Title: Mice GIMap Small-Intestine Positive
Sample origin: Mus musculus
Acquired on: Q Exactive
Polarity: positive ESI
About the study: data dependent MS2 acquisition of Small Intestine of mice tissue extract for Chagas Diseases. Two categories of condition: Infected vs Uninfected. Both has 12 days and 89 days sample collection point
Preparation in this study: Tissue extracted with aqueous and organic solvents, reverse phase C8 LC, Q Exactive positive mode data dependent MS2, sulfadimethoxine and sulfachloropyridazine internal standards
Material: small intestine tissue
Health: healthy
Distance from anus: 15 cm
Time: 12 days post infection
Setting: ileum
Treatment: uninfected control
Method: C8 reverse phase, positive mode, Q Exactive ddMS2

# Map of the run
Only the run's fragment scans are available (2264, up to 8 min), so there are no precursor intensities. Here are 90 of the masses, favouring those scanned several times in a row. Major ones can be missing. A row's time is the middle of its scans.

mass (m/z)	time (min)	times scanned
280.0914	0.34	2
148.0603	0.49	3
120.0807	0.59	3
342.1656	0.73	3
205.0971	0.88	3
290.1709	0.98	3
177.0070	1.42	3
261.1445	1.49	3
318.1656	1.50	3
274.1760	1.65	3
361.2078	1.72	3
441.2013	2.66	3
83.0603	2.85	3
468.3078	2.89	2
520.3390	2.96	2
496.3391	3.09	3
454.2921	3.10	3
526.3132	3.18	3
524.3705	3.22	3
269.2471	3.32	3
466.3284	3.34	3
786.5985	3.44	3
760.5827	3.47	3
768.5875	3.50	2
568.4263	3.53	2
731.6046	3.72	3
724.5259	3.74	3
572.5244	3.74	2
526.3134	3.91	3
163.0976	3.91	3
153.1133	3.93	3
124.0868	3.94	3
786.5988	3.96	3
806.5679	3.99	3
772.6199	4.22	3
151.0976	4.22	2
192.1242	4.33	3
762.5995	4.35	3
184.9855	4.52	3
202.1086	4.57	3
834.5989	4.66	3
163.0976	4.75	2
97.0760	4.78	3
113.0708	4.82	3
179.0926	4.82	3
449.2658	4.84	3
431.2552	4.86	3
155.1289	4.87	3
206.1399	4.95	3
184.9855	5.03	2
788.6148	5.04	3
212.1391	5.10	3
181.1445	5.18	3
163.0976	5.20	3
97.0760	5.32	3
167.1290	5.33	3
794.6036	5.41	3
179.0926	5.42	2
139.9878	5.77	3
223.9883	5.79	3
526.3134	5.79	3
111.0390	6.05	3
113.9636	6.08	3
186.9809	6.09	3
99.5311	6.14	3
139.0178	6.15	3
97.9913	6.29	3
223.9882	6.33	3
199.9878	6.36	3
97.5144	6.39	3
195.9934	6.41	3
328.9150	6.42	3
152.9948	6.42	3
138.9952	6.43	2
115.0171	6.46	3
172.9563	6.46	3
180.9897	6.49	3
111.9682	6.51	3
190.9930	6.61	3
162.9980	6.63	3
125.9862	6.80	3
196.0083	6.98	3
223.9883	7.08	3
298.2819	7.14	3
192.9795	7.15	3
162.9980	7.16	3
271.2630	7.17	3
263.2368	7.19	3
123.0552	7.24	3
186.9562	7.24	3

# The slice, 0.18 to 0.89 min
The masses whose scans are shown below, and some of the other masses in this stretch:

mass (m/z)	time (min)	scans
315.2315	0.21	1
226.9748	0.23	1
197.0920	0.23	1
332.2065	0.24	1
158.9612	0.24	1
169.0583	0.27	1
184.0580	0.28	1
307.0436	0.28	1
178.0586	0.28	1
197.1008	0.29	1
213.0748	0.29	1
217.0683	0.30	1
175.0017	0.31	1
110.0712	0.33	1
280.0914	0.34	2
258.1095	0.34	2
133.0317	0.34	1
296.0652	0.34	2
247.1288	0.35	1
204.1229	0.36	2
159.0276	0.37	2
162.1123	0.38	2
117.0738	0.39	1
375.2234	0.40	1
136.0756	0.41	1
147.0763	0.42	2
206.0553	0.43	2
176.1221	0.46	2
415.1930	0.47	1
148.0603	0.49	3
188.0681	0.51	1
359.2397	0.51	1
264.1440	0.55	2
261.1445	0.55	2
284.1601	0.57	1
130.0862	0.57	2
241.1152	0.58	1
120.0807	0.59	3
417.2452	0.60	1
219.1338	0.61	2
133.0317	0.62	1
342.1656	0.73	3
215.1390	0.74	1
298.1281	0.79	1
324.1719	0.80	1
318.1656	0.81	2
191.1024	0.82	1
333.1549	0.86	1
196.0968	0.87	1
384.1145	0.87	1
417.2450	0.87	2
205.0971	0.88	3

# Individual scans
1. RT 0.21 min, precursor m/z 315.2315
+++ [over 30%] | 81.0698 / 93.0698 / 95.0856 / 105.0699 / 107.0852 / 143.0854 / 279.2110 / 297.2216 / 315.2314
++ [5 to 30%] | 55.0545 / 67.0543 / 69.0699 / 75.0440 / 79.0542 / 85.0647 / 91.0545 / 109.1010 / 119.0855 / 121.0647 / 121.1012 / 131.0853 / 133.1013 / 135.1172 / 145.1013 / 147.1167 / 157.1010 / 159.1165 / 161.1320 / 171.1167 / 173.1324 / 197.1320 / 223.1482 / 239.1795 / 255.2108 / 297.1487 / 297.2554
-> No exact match. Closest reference: pregnenolone, CC(=O)C1CCC2C3CC=C4CC(O)CCC4(C)C3CCC12C ([M+H]+ 317.2475), shifted by -2.0157 (-H2). That gives C21H30O2 ([M+H]+). Likely change: two fewer hydrogens (one more ring or double bond). Treat the relationship as a lead only.
Peak formulas, by exact mass:
67.0543 = C5H7+
79.0542 = C6H7+
81.0698 = C6H9+
85.0647 = C5H9O+
91.0545 = C7H7+
93.0698 = C7H9+
95.0856 = C7H11+
105.0699 = C8H9+
107.0852 = C8H11+
109.1010 = C8H13+
119.0855 = C9H11+
121.1012 = C9H13+
131.0853 = C10H11+
133.1013 = C10H13+
135.1172 = C10H15+
143.0854 = C11H11+
145.1013 = C11H13+
147.1167 = C11H15+
157.1010 = C12H13+
159.1165 = C12H15+
161.1320 = C12H17+
171.1167 = C13H15+
173.1324 = C13H17+
197.1320 = C15H17+
239.1795 = C18H23+
255.2108 = C19H27+
279.2110 = C21H27+
297.2216 = C21H29O+
315.2314 = C21H31O2+ (precursor)

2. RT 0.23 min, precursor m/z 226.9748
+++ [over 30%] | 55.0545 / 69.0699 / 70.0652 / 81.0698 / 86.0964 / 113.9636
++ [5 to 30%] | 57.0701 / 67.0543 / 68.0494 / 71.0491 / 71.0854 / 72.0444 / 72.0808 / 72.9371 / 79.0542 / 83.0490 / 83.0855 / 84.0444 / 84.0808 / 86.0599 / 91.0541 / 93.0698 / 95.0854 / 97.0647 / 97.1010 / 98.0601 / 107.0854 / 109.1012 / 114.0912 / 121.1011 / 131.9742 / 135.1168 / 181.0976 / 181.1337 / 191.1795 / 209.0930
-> No confident match or formula.

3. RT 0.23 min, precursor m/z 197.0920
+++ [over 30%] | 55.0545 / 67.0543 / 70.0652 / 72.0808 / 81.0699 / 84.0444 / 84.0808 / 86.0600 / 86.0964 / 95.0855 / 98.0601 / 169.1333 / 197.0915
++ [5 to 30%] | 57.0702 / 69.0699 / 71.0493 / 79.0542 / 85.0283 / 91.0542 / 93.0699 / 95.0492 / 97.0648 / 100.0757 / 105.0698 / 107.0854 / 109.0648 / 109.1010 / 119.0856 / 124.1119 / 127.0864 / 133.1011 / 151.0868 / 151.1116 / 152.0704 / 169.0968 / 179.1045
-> Ion formula C9H13N2O3+; adduct and structure open.
Peak formulas, by exact mass:
55.0545 = C4H7+
57.0702 = C4H9+
67.0543 = C5H7+
69.0699 = C5H9+
70.0652 = C4H8N+
71.0493 = C4H7O+
72.0808 = C4H10N+
79.0542 = C6H7+
81.0699 = C6H9+
84.0444 = C4H6NO+
84.0808 = C5H10N+
85.0283 = C4H5O2+
86.0600 = C4H8NO+
91.0542 = C7H7+
93.0699 = C7H9+
95.0492 = C6H7O+
95.0855 = C7H11+
97.0648 = C6H9O+
98.0601 = C5H8NO+
100.0757 = C5H10NO+
105.0698 = C8H9+
107.0854 = C8H11+
109.0648 = C7H9O+
109.1010 = C8H13+
127.0864 = C6H11N2O+
151.0868 = C8H11N2O+
152.0704 = C8H10NO2+
169.0968 = C8H13N2O2+
197.0915 = C9H13N2O3+ (precursor)

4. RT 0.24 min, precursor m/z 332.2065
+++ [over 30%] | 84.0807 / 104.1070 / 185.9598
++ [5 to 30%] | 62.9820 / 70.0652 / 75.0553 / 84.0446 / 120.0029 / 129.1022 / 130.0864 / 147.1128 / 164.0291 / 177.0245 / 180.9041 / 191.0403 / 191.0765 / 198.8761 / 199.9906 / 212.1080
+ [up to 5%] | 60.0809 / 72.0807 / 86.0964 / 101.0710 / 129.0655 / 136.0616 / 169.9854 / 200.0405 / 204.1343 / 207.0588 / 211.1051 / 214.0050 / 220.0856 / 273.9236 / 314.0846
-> Ion formula probably C16H30NO6+. This spectrum alone may not be enough to confirm it.

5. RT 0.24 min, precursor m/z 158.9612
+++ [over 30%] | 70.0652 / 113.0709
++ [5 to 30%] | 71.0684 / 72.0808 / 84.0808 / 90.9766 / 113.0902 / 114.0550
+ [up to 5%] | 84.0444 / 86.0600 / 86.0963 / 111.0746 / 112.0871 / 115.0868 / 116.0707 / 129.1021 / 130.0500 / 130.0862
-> Likely iron adduct ion: FeC3H5NO3+. A better scan would help confirm this.

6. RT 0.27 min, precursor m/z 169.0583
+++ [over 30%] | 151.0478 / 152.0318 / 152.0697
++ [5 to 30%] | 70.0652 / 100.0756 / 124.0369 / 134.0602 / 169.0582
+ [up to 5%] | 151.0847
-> C5H10N2O3, seen as [M+Na]+; assigned to Glutamine, NC(=O)CCC(N)C(=O)O.
Candidates for C5H10N2O3 [M+Na]+, with the chance of each:
Glutamine, NC(=O)CCC(N)C(=O)O 0.90
something else 0.10
Peak formulas, by exact mass:
70.0652 = C4H8N+
100.0756 = C5H10NO+
124.0369 = C4H7NNaO2+
151.0478 = C5H8N2NaO2+
152.0318 = C5H7NNaO3+
169.0582 = C5H10N2NaO3+ (precursor)

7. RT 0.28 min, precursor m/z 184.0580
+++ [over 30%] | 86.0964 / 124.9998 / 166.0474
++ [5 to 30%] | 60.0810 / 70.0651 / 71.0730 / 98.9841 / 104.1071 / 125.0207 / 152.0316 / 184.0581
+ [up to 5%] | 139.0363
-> Ion formula probably C6H11NNaO4+.
Candidates for C6H11NO4 [M+Na]+, with the chance of each:
Glutamic acid gamma methyl ester, COC(=O)CCC(N)C(=O)O 0.34
something else 0.66
Peak formulas, by exact mass:
60.0810 = C3H10N+
70.0651 = C4H8N+
125.0207 = C4H6NaO3+
139.0363 = C5H8NaO3+
152.0316 = C5H7NNaO3+
166.0474 = C6H9NNaO3+
184.0581 = C6H11NNaO4+ (precursor)

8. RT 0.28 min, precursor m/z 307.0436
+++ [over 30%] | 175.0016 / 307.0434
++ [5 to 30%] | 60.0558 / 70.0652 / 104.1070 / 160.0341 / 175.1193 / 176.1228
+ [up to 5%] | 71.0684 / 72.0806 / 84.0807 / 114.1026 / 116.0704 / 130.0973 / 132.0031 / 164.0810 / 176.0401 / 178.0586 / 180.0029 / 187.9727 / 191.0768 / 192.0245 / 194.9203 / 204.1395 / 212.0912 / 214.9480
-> Losses from the precursor: C5H8O4 to 175.0016. Small ions: 116.0704 C5H10NO2+, 104.1070 C5H14NO+, 70.0652 C4H8N+.

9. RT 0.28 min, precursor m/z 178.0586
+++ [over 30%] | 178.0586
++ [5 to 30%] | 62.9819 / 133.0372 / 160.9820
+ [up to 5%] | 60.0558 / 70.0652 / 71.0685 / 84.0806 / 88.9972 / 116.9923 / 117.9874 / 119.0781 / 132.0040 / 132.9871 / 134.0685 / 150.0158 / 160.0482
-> Ion formula C6H9N3NaO2+; adduct and structure open.

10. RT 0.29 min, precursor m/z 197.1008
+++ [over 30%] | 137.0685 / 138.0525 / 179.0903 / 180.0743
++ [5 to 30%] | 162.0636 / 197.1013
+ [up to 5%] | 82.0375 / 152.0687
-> Neutral formula C6H14N4O2 ([M+Na]+); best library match Arginine, SMILES N=C(N)NCCCC(N)C(=O)O.
Peak formulas, by exact mass:
137.0685 = C5H10N2NaO+
138.0525 = C5H9NNaO2+
179.0903 = C6H12N4NaO+
180.0743 = C6H11N3NaO2+
197.1013 = C6H14N4NaO2+ (precursor)

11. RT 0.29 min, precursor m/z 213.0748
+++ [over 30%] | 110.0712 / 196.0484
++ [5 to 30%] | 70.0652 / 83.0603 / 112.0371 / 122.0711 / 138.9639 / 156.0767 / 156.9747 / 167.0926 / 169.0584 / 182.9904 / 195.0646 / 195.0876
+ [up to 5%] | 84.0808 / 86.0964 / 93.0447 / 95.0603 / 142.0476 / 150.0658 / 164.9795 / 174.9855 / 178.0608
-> Elutes with scan 10, and the two masses fit one molecule, C6H14N4O2, as [M+Na]+ there and [M+K]+ here. The ion is then C6H14KN4O2+.
Candidates for C6H14N4O2 [M+K]+, with the chance of each:
Arginine, NC(N)=NCCCC(N)C(=O)O 0.31
something else 0.69
Peak formulas, by exact mass:
70.0652 = C4H8N+
83.0603 = C4H7N2+
84.0808 = C5H10N+
110.0712 = C5H8N3+
122.0711 = C6H8N3+
156.0767 = C6H10N3O2+
195.0646 = C6H12KN4O+
196.0484 = C6H11KN3O2+

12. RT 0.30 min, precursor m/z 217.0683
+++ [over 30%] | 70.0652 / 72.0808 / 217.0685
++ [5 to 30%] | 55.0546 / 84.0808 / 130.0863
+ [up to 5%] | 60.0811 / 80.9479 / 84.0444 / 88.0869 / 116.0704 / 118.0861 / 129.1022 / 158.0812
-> Small ions: 70.0652 C4H8N+, 55.0546 C4H7+.

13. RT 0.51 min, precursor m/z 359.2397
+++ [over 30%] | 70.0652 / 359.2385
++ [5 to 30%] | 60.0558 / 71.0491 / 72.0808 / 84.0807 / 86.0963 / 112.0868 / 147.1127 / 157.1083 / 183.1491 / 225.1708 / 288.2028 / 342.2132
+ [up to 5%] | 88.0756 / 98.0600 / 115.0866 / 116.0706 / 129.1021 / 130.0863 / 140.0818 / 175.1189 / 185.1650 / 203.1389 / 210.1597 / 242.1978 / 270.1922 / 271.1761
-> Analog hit: 2-(2-amino-5-carbamimidamidopentanamido)-3-methylpentanoic acid | CCC(C)C(NC(=O)C(N)CCCN=C(N)N)C(=O)O | [M+H]+ | delta +71.0371 | +C3H5NO. Ion C15H31N6O4+, neutral C15H30N6O4. The scaffold is a hypothesis.
Peak formulas, by exact mass:
70.0652 = C4H8N+
71.0491 = C4H7O+
72.0808 = C4H10N+
84.0807 = C5H10N+
86.0963 = C5H12N+
88.0756 = C4H10NO+
98.0600 = C5H8NO+
112.0868 = C5H10N3+
115.0866 = C5H11N2O+
116.0706 = C5H10NO2+
129.1021 = C6H13N2O+
140.0818 = C6H10N3O+
157.1083 = C6H13N4O+
175.1189 = C6H15N4O2+
183.1491 = C10H19N2O+
225.1708 = C11H21N4O+
242.1978 = C11H24N5O+
270.1922 = C12H24N5O2+
271.1761 = C12H23N4O3+
288.2028 = C12H26N5O3+
342.2132 = C15H28N5O4+
359.2385 = C15H31N6O4+ (precursor)

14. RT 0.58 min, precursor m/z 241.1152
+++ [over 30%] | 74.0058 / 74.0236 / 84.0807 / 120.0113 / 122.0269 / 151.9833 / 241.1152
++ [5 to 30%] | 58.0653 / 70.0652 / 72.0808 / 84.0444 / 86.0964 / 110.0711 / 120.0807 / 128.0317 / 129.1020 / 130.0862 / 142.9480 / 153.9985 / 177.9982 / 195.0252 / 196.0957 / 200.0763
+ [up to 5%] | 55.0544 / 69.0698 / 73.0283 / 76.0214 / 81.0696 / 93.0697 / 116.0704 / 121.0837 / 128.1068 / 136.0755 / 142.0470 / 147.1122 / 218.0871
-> Ion formula probably C9H18N2NaO4+.

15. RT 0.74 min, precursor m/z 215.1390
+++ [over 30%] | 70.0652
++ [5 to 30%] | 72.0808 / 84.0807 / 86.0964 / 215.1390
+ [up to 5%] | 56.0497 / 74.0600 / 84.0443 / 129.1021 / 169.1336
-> [M+H]+ of H-Pro-Val-OH (C10H18N2O3); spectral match. CC(C)C(NC(=O)C1CCCN1)C(=O)O.
Peak formulas, by exact mass:
70.0652 = C4H8N+ pyrrolinium (proline/pyrrolidine immonium)
72.0808 = C4H10N+ valine immonium
74.0600 = C3H8NO+
84.0443 = C4H6NO+
84.0807 = C5H10N+
86.0964 = C5H12N+
129.1021 = C6H13N2O+
169.1336 = C9H17N2O+
215.1390 = C10H19N2O3+ (precursor)

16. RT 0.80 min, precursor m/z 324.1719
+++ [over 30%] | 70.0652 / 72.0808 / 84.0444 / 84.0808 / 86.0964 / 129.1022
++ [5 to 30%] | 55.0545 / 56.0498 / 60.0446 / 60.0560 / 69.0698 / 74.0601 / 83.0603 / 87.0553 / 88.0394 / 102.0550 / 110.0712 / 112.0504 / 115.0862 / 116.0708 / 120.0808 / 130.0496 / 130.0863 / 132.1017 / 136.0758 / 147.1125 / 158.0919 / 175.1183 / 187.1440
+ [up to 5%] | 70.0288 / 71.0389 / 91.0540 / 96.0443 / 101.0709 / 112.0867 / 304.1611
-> Small ions: 158.0919 C6H12N3O2+, 147.1125 C6H15N2O2+, 136.0758 C8H10NO+, 132.1017 C6H14NO2+, 130.0863 C6H12NO2+, 129.1022 C6H13N2O+, 120.0808 C8H10N+, 116.0708 C5H10NO2+, 115.0862 C5H11N2O+, 112.0504 C4H6N3O+, 110.0712 C5H8N3+, 102.0550 C4H8NO2+, 88.0394 C3H6NO2+, 87.0553 C3H7N2O+, 86.0964 C5H12N+, 84.0808 C5H10N+, 84.0444 C4H6NO+, 83.0603 C4H7N2+, 74.0601 C3H8NO+, 72.0808 C4H10N+, 70.0652 C4H8N+, 69.0698 C5H9+, 60.0446 C2H6NO+, 56.0498 C3H6N+, 55.0545 C4H7+.

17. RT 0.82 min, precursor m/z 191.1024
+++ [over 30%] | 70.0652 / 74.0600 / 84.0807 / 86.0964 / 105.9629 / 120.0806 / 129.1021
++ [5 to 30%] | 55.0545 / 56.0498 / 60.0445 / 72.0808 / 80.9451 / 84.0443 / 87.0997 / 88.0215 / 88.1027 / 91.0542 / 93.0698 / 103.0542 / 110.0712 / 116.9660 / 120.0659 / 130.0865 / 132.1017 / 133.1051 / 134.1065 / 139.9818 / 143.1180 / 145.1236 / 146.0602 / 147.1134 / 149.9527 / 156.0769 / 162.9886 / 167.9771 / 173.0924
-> Ion C7H15N2O4+, likely [M+H]+ of C7H14N2O4; structure open. Likely class: Carboxylic acids and derivatives.
Candidates for C7H14N2O4 [M+H]+, with the chance of each:
alanyl-threonine, CC(N)C(=O)NC(C(=O)O)C(C)O 0.17
H-thr-ala-oh, CC(NC(=O)C(N)C(C)O)C(=O)O 0.04
something else 0.79
Peak formulas, by exact mass:
55.0545 = C4H7+
56.0498 = C3H6N+
60.0445 = C2H6NO+
70.0652 = C4H8N+
72.0808 = C4H10N+
74.0600 = C3H8NO+
84.0443 = C4H6NO+
84.0807 = C5H10N+
86.0964 = C5H12N+
120.0659 = C4H10NO3+
129.1021 = C6H13N2O+
130.0865 = C6H12NO2+
132.1017 = C6H14NO2+
147.1134 = C6H15N2O2+
173.0924 = C7H13N2O3+

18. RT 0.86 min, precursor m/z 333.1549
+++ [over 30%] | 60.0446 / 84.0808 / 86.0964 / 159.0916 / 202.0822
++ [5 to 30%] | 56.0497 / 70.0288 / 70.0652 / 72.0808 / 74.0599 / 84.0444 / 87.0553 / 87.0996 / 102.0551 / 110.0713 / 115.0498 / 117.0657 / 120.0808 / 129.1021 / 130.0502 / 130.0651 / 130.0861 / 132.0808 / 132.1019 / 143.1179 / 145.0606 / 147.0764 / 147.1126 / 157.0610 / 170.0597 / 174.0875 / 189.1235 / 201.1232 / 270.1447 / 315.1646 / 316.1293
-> Ion formula probably C16H21N4O4+.
Candidates for C16H20N4O4 [M+H]+, with the chance of each:
tryptophylglutamine, NC(=O)CCC(NC(=O)C(N)Cc1c[nH]c2ccccc12)C(=O)O 0.16
Glutaminyl-tryptophan, NC(=O)CCC(N)C(=O)NC(Cc1c[nH]c2ccccc12)C(=O)O 0.06
something else 0.78
Peak formulas, by exact mass:
56.0497 = C3H6N+
60.0446 = C2H6NO+
70.0288 = C3H4NO+
70.0652 = C4H8N+
72.0808 = C4H10N+
74.0599 = C3H8NO+
84.0444 = C4H6NO+
84.0808 = C5H10N+
86.0964 = C5H12N+
87.0553 = C3H7N2O+
102.0551 = C4H8NO2+
110.0713 = C5H8N3+
115.0498 = C4H7N2O2+
117.0657 = C4H9N2O2+
120.0808 = C8H10N+
129.1021 = C6H13N2O+
130.0502 = C5H8NO3+
130.0651 = C9H8N+
130.0861 = C6H12NO2+
132.0808 = C9H10N+
132.1019 = C6H14NO2+
143.1179 = C7H15N2O+
145.0606 = C5H9N2O3+
147.0764 = C5H11N2O3+
147.1126 = C6H15N2O2+
157.0610 = C6H9N2O3+
159.0916 = C10H11N2+
170.0597 = C11H8NO+
174.0875 = C6H12N3O3+
189.1235 = C8H17N2O3+
201.1232 = C9H17N2O3+
202.0822 = C7H12N3O4+
316.1293 = C16H18N3O4+

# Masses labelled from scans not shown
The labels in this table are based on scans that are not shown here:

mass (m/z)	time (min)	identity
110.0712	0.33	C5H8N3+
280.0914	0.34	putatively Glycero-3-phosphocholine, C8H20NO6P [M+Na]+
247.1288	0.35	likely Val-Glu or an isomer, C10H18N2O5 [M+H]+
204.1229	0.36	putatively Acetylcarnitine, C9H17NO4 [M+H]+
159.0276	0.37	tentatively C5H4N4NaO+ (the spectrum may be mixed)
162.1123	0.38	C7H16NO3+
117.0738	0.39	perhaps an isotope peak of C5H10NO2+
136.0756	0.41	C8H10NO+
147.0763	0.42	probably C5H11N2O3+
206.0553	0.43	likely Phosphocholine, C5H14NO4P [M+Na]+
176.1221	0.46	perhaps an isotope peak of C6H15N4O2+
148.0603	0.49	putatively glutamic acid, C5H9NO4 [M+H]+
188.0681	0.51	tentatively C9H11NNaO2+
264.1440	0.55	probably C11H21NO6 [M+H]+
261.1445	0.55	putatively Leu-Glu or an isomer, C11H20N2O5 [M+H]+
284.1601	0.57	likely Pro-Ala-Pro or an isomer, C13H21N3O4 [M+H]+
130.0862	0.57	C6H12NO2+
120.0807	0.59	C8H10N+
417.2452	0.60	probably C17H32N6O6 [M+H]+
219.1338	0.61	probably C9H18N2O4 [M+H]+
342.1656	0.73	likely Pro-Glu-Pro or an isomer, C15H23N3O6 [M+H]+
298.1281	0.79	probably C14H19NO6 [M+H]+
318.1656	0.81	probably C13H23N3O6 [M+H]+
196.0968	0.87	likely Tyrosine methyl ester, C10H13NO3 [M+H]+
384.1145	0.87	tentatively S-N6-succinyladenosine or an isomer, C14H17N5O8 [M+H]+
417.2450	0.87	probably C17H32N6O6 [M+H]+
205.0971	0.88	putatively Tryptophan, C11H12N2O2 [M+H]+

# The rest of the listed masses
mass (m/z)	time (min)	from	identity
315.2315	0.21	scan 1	probably C21H30O2 [M+H]+
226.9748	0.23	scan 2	unassigned
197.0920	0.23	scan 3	C9H13N2O3+
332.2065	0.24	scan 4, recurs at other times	tentatively C16H30NO6+ (perhaps background, or a peak's tail)
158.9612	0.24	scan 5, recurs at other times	probably an iron adduct ion (perhaps background, or a peak's tail)
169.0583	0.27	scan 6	Glutamine, C5H10N2O3 [M+Na]+
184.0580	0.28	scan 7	tentatively C6H11NNaO4+
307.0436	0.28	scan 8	unassigned
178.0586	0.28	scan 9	probably C6H9N3NaO2+
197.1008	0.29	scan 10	putatively Arginine, C6H14N4O2 [M+Na]+
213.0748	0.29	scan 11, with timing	probably [M+K]+ of the molecule that gives 197.1008 (putatively Arginine)
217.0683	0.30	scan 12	unassigned
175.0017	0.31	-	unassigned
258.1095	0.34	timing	probably [M+H]+ of the molecule that gives 280.0914 (putatively Glycero-3-phosphocholine)
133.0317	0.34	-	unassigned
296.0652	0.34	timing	probably [M+K]+ of the molecule that gives 280.0914 (putatively Glycero-3-phosphocholine)
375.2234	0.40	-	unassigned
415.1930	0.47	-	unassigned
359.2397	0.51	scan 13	probably C15H30N6O4 [M+H]+
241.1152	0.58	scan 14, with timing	probably [M+Na]+ of the molecule that gives 219.1338 (C9H18N2O4)
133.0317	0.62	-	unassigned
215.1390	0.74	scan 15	putatively H-Pro-Val-OH, C10H18N2O3 [M+H]+
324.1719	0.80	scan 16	unassigned
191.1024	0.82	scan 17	probably C7H14N2O4 [M+H]+
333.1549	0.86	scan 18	tentatively C16H21N4O4+

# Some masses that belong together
- At 0.29 min, 2 masses probably come from one molecule, putatively Arginine (C6H14N4O2): 197.1008 [M+Na]+ and 213.0748 [M+K]+.
- At 0.34 min, 3 masses probably come from one molecule, putatively Glycero-3-phosphocholine (C8H20NO6P): 280.0914 [M+Na]+, 258.1095 [M+H]+ and 296.0652 [M+K]+.
- At 0.61 min, 2 masses probably come from one molecule, C9H18N2O4: 219.1338 [M+H]+ and 241.1152 [M+Na]+.